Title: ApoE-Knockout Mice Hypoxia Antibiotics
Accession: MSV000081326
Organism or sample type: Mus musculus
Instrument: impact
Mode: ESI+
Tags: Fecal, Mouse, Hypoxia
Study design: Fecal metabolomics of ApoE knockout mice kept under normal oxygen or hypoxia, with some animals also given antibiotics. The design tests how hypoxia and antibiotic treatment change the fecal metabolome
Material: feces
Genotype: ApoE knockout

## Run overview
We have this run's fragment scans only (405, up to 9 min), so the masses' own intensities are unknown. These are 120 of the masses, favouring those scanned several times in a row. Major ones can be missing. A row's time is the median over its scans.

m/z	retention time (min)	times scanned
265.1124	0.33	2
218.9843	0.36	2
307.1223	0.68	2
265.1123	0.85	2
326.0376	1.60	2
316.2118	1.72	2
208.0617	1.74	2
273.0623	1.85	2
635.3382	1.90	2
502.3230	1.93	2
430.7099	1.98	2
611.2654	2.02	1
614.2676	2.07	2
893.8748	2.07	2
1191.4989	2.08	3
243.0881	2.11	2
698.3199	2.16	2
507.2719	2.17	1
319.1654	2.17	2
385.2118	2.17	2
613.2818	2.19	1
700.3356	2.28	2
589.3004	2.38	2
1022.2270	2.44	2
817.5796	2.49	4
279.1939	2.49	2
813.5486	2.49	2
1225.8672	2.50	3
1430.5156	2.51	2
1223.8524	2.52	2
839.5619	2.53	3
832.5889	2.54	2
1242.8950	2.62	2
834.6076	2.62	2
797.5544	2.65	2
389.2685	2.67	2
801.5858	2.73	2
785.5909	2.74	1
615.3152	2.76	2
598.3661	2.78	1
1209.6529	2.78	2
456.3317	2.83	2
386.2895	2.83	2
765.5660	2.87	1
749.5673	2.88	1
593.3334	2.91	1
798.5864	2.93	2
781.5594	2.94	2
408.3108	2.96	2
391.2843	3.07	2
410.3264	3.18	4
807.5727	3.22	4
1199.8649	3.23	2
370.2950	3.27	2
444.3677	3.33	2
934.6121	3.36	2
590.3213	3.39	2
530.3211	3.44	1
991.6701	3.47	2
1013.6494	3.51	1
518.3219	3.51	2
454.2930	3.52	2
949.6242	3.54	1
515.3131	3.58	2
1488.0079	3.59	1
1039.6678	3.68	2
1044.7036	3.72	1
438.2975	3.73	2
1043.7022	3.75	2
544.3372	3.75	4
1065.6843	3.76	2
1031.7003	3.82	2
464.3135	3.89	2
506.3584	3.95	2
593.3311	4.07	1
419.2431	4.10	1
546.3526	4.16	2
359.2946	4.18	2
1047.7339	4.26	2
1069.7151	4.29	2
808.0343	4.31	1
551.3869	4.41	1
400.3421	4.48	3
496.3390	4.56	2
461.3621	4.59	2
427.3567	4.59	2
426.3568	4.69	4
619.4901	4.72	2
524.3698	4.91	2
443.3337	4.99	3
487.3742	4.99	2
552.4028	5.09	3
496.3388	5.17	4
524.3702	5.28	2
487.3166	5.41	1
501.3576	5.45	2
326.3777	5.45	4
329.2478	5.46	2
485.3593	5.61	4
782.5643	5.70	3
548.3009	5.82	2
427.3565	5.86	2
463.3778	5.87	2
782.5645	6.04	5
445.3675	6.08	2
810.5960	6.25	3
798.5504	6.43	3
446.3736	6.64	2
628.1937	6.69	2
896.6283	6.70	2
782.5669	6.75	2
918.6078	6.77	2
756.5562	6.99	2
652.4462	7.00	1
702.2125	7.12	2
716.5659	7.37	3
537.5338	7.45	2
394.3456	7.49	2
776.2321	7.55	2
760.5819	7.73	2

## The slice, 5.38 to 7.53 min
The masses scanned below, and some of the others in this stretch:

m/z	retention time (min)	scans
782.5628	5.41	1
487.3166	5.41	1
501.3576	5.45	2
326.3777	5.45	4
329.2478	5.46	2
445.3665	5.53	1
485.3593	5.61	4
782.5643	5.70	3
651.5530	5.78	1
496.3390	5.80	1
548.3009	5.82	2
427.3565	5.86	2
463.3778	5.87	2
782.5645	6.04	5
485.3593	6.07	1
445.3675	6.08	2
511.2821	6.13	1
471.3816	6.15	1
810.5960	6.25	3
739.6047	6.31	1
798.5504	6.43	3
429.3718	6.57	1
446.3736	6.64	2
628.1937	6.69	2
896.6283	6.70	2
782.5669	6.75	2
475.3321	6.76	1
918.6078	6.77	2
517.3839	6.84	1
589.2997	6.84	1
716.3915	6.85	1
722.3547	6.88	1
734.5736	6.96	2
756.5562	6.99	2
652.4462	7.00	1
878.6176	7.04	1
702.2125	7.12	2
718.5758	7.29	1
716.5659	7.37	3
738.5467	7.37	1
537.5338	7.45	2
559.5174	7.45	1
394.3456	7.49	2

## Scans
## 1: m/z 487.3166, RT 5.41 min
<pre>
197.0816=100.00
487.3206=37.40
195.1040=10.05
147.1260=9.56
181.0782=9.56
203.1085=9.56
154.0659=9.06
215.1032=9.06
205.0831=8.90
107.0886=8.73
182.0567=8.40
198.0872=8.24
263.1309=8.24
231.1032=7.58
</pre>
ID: No formula scored well. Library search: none.

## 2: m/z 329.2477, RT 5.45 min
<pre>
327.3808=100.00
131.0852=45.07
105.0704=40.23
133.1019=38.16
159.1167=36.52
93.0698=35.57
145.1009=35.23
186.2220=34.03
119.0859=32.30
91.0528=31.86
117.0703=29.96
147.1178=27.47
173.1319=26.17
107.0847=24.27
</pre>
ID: A weak lead: FA 22:6, C22H32O2, [M+H]+.
Peaks:
  93.0698 C7H9+
  105.0704 C8H9+
  107.0847 C8H11+
  117.0703 C9H9+
  119.0859 C9H11+
  131.0852 C10H11+
  133.1019 C10H13+
  145.1009 C11H13+
  147.1178 C11H15+
  159.1167 C12H15+
  173.1319 C13H17+

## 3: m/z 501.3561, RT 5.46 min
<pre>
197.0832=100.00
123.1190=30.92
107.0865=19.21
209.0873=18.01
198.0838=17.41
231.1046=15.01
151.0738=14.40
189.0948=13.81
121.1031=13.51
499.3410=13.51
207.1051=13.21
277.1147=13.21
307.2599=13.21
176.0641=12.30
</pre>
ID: Low-mass fragments fit 107.0865 C8H11+. No formula scored well. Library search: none.

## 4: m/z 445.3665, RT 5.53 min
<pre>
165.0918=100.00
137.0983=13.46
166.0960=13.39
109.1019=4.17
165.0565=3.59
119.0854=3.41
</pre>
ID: Likely formula C29H48O3 ([M+H]+, ion C29H49O3+). This scan alone may not settle the call.
Peaks:
  109.1019 C8H13+
  165.0918 C10H13O2+

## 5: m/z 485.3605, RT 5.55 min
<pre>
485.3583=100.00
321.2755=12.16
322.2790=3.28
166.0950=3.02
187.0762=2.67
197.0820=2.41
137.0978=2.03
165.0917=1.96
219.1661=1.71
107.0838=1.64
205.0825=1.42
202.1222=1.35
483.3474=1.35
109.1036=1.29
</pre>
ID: Ion formula probably C29H50NaO4+. Another ion of the same compound would help confirm this.
Peaks:
  165.0917 C10H13O2+
  187.0762 C12H11O2+
  197.0820 C10H13O4+
  205.0825 C10H14NaO3+
  321.2755 C19H38NaO2+
  485.3583 precursor

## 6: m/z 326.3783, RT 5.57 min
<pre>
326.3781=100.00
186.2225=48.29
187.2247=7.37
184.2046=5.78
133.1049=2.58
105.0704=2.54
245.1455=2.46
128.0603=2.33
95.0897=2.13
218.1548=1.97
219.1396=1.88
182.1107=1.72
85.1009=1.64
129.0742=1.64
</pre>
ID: [M]+ of C22H48N; a weak lead is Didecyl-dimethylammonium, CCCCCCCCCC[N+](C)(C)CCCCCCCCCC or something close to it. Class: Organonitrogen compounds.
Peaks:
  186.2225 C12H28N+
  326.3781 precursor

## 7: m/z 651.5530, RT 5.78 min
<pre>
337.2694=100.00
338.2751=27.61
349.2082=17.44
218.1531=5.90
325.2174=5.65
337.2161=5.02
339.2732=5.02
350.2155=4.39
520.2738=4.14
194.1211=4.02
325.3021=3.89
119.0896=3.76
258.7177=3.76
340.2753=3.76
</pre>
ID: Composition C38H76NaO6+; not identified further. This scan alone may not settle the call.
Peaks:
  337.2694 C19H38NaO3+

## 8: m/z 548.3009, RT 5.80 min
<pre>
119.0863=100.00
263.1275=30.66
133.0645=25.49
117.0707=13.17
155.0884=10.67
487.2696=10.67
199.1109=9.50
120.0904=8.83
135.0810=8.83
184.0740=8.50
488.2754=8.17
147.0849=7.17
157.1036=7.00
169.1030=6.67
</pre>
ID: Low-mass fragments fit 119.0863 C9H11+, 117.0707 C9H9+. No formula scored well. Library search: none.

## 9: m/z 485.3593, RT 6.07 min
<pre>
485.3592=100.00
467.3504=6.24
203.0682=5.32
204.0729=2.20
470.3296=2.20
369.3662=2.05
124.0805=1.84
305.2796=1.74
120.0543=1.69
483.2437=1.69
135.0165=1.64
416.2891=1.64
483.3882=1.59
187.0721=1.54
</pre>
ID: Ion formula probably C29H50NaO4+. Another ion of the same compound would help confirm this.

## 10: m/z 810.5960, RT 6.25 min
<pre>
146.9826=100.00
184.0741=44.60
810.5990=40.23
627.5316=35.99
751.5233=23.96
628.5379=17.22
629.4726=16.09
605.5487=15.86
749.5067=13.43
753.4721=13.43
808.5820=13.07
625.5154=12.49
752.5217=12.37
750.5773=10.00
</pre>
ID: Ion formula probably C46H85NO8P+. Class: Glycerophospholipids. This scan alone may not settle the call.
Peaks:
  184.0741 C5H15NO4P+
  605.5487 C39H73O4+
  750.5773 C44H81NO6P+ (C2H4O2 lost)
  751.5233 C43H76O8P+ (C3H9N lost)
  752.5217 C42H75NO8P+ (C4H10 lost)
  810.5990 precursor

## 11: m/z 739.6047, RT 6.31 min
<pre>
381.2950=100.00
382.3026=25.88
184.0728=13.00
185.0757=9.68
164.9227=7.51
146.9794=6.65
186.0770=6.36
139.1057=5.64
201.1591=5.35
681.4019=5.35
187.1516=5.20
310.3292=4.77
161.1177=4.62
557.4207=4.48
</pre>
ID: Ion formula probably C43H84N2O5P+. This scan alone may not settle the call.
Peaks:
  184.0728 C5H15NO4P+
  201.1591 C10H21N2O2+

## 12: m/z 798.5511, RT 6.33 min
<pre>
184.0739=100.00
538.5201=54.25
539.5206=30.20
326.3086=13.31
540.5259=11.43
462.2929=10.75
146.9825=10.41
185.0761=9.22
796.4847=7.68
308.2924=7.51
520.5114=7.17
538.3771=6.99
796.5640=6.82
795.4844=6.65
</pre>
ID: A weak lead: PI-Cer 34:0;O3, C40H80NO12P, [M+H]+. This scan alone may not settle the call.
Peaks:
  184.0739 C5H15NO4P+
  520.5114 C34H66NO2+
  538.5201 C34H68NO3+
  539.5206 C38H67O+

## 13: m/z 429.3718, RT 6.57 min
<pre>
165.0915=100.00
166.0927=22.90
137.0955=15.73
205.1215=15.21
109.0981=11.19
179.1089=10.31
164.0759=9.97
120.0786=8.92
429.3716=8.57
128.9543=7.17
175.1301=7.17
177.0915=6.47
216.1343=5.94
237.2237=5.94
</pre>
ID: Composition C29H49O2+; not identified further. This scan alone may not settle the call.
Peaks:
  137.0955 C9H13O+
  165.0915 C10H13O2+
  177.0915 C11H13O2+
  205.1215 C13H17O2+
  429.3716 precursor

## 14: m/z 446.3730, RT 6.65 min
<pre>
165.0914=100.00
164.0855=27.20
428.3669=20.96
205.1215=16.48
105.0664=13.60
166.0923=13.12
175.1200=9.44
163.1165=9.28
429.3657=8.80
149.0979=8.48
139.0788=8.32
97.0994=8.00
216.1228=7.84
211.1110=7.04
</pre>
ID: No formula scored well. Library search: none.

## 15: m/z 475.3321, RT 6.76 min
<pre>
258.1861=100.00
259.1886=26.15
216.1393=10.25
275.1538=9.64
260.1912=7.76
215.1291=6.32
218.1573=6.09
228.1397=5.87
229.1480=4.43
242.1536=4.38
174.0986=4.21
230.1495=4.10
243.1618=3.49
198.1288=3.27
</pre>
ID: Ion formula probably C31H43N2O2+. This scan alone may not settle the call.
Peaks:
  216.1393 C14H18NO+
  228.1397 C15H18NO+
  242.1536 C16H20NO+
  258.1861 C17H24NO+
  275.1538 C19H19N2+

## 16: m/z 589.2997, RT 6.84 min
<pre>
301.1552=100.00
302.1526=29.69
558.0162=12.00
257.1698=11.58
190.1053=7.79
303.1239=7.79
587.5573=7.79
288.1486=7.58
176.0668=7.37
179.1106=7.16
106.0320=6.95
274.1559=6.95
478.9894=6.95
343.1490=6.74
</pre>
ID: Ion formula probably C33H41N4O6+. Class: Tetrapyrroles and derivatives. This scan alone may not settle the call.
Structure candidates for C33H40N4O6 [M+H]+, most likely first:
  CCC1=C(C)C(=Cc2[nH]c(Cc3[nH]c(C=C4NC(=O)C(C)=C4CC)c(C)c3CCC(=O)O)c(CCC(=O)O)c2C)NC1=O 18%
  CCC1=C(C)C(Cc2[nH]c(Cc3[nH]c(CC4=NC(=O)C(C)=C4CC)c(C)c3CCC(=O)O)c(CCC(=O)O)c2C)=NC1=O 4%
  CCc1c(CC2=NC(=O)C(CCC(=O)O)=C2C)[nH]c(Cc2[nH]c(CC3=NC(=O)C(CCC(=O)O)=C3C)c(C)c2CC)c1C 3%
  none of these 75%
Peaks:
  176.0668 C5H10N3O4+
  274.1559 C15H20N3O2+
  288.1486 C19H18N3+
  301.1552 C17H21N2O3+

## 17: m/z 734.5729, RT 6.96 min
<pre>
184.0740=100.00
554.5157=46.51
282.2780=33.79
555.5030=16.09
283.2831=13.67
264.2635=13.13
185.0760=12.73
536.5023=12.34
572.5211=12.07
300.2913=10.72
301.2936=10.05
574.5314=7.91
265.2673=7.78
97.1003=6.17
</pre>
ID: Mass differences fit C6H10O5 to 572.5211, C6H12O6 to 554.5157. Low-mass fragments fit 97.1003 C7H13+. No formula scored well. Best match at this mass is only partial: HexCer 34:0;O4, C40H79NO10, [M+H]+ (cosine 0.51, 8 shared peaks). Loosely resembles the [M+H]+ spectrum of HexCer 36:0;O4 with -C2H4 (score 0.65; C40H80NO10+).

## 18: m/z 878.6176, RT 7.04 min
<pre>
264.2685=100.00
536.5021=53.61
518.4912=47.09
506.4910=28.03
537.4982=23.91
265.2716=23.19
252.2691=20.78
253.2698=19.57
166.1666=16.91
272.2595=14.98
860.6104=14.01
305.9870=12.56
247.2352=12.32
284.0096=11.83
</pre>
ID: A weak lead: Hex2Cer 34:1;O3, C46H87NO14, [M+H]+. This scan alone may not settle the call.
Peaks:
  252.2691 C17H34N+
  264.2685 C18H34N+
  272.2595 C16H34NO2+
  506.4910 C33H64NO2+
  518.4912 C34H64NO2+
  536.5021 C34H66NO3+
  860.6104 C46H86NO13+ (H2O lost)

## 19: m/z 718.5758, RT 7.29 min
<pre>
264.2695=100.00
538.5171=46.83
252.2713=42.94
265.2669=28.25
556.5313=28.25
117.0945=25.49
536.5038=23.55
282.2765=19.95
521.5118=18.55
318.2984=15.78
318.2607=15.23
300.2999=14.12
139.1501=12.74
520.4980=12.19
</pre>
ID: A weak lead: HexCer 34:0;O3, C40H79NO9, [M+H]+. This scan alone may not settle the call.
Peaks:
  264.2695 C18H34N+
  318.2984 C18H40NO3+
  521.5118 C38H65+
  536.5038 C34H66NO3+
  538.5171 C34H68NO3+
  556.5313 C34H70NO4+

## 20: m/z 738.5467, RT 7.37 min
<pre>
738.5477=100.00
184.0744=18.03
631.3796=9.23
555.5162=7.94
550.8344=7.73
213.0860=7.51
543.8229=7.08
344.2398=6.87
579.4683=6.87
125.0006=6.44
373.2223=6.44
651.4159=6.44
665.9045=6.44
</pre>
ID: Ion formula probably C42H77NO7P+. This scan alone may not settle the call.

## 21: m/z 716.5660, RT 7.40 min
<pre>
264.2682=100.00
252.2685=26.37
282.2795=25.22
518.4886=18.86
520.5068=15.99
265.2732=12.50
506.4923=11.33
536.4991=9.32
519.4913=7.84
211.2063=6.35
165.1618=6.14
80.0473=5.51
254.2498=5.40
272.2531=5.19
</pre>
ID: A weak lead: HexCer 34:1;O3, C40H77NO9, [M+H]+.
Peaks:
  211.2063 C14H27O+
  252.2685 C17H34N+
  254.2498 C16H32NO+
  264.2682 C18H34N+
  282.2795 C18H36NO+
  506.4923 C33H64NO2+
  520.5068 C34H66NO2+

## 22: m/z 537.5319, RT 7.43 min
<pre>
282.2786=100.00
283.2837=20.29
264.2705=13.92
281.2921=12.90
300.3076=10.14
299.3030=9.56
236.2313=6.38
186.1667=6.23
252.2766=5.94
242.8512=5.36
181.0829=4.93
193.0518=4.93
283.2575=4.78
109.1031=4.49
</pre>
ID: [M+H]+ of C34H68N2O2; a weak lead is N-[2-(hexadecanoylamino)ethyl]hexadecanamide, CCCCCCCCCCCCCCCC(=O)NCCNC(=O)CCCCCCCCCCCCCCC or something close to it. This scan alone may not settle the call.
Peaks:
  264.2705 C18H34N+
  282.2786 C18H36NO+

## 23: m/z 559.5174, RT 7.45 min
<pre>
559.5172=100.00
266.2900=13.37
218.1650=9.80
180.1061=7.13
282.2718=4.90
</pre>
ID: Appears at about the same time as scan 22, and the two masses fit one molecule, C34H68N2O2, as [M+H]+ there and [M+Na]+ here. So this ion is probably C34H68N2NaO2+.

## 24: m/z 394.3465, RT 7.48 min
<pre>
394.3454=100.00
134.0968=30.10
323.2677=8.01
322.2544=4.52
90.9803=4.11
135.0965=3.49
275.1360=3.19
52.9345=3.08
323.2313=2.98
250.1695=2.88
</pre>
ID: [M+H]+ of C28H43N; probably DODPA, CC(C)(C)CC(C)(C)c1ccc(Nc2ccc(C(C)(C)CC(C)(C)C)cc2)cc1 or a near isomer. Class: Benzene and substituted derivatives. This scan alone may not settle the call.
Structure candidates for C28H43N [M+H]+, most likely first:
  DODPA, CC(C)(C)CC(C)(C)c1ccc(Nc2ccc(C(C)(C)CC(C)(C)C)cc2)cc1 43%
  CCCCCC(C)(C)c1ccc(Nc2ccc(C(C)(C)CCCCC)cc2)cc1 12%
  CCC(C)(C)C(C)(C)c1ccc(Nc2ccc(C(C)(C)C(C)(C)CC)cc2)cc1 4%
  CCCC(C)C(C)(C)c1ccc(Nc2ccc(C(C)(C)C(C)CCC)cc2)cc1 3%
  none of these 38%
Peaks:
  134.0968 C9H12N+
  322.2544 C23H32N+ (C5H12 lost)
  394.3454 precursor

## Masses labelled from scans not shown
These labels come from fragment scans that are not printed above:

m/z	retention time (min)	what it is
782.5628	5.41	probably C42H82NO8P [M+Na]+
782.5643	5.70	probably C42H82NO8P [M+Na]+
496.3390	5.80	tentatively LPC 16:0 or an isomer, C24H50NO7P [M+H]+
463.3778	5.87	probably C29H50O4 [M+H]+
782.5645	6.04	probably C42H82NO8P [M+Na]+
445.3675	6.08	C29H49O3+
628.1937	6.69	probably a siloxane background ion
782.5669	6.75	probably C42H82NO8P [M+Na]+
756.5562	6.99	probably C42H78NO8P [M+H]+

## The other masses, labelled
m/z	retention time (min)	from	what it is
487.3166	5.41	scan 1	unassigned
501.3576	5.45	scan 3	unassigned
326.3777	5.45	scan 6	tentatively Didecyl-dimethylammonium or an isomer, C22H48N [M]+, usually a lab contaminant
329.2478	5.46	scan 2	tentatively FA 22:6, C22H32O2 [M+H]+
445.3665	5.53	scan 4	probably C29H48O3 [M+H]+
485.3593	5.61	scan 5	tentatively C29H50NaO4+
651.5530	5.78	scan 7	probably C38H76NaO6+
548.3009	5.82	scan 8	unassigned
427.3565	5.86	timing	probably [M+H-2H2O]+ of the molecule that gives 463.3778 (C29H50O4)
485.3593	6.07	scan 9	tentatively C29H50NaO4+
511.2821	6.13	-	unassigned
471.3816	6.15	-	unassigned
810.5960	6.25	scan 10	tentatively C46H85NO8P+
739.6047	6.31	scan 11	tentatively C43H84N2O5P+
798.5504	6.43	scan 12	tentatively PI-Cer 34:0;O3, C40H80NO12P [M+H]+
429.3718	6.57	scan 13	probably C29H49O2+
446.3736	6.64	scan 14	unassigned
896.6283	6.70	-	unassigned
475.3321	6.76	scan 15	tentatively C31H43N2O2+
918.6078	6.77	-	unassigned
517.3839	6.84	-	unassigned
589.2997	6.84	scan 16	tentatively C33H41N4O6+
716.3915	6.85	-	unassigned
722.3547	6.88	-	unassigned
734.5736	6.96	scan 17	unassigned
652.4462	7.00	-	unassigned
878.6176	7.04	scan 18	tentatively Hex2Cer 34:1;O3, C46H87NO14 [M+H]+
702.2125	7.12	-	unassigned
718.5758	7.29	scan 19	tentatively HexCer 34:0;O3, C40H79NO9 [M+H]+
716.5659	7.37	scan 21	tentatively HexCer 34:1;O3, C40H77NO9 [M+H]+
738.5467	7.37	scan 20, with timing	tentatively C42H77NO7P+, though it may just be [M+Na]+ of the molecule that gives 716.5659 (tentatively HexCer 34:1;O3)
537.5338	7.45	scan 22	tentatively N-[2-(hexadecanoylamino)ethyl]hexadecanamide or an isomer, C34H68N2O2 [M+H]+, usually a lab contaminant
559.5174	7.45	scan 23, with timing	probably [M+Na]+ of the molecule that gives 537.5338 (tentatively N-[2-(hexadecanoylamino)ethyl]hexadecanamide or an isomer), usually a lab contaminant
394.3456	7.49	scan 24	likely DODPA or an isomer, C28H43N [M+H]+, usually a lab contaminant

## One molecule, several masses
- At 5.87 min, 2 masses probably come from one molecule, C29H50O4: 463.3778 [M+H]+ and 427.3565 [M+H-2H2O]+.
- At 7.45 min, 2 masses probably come from one molecule, tentatively N-[2-(hexadecanoylamino)ethyl]hexadecanamide or an isomer (C34H68N2O2), usually a lab contaminant: 537.5338 [M+H]+ and 559.5174 [M+Na]+.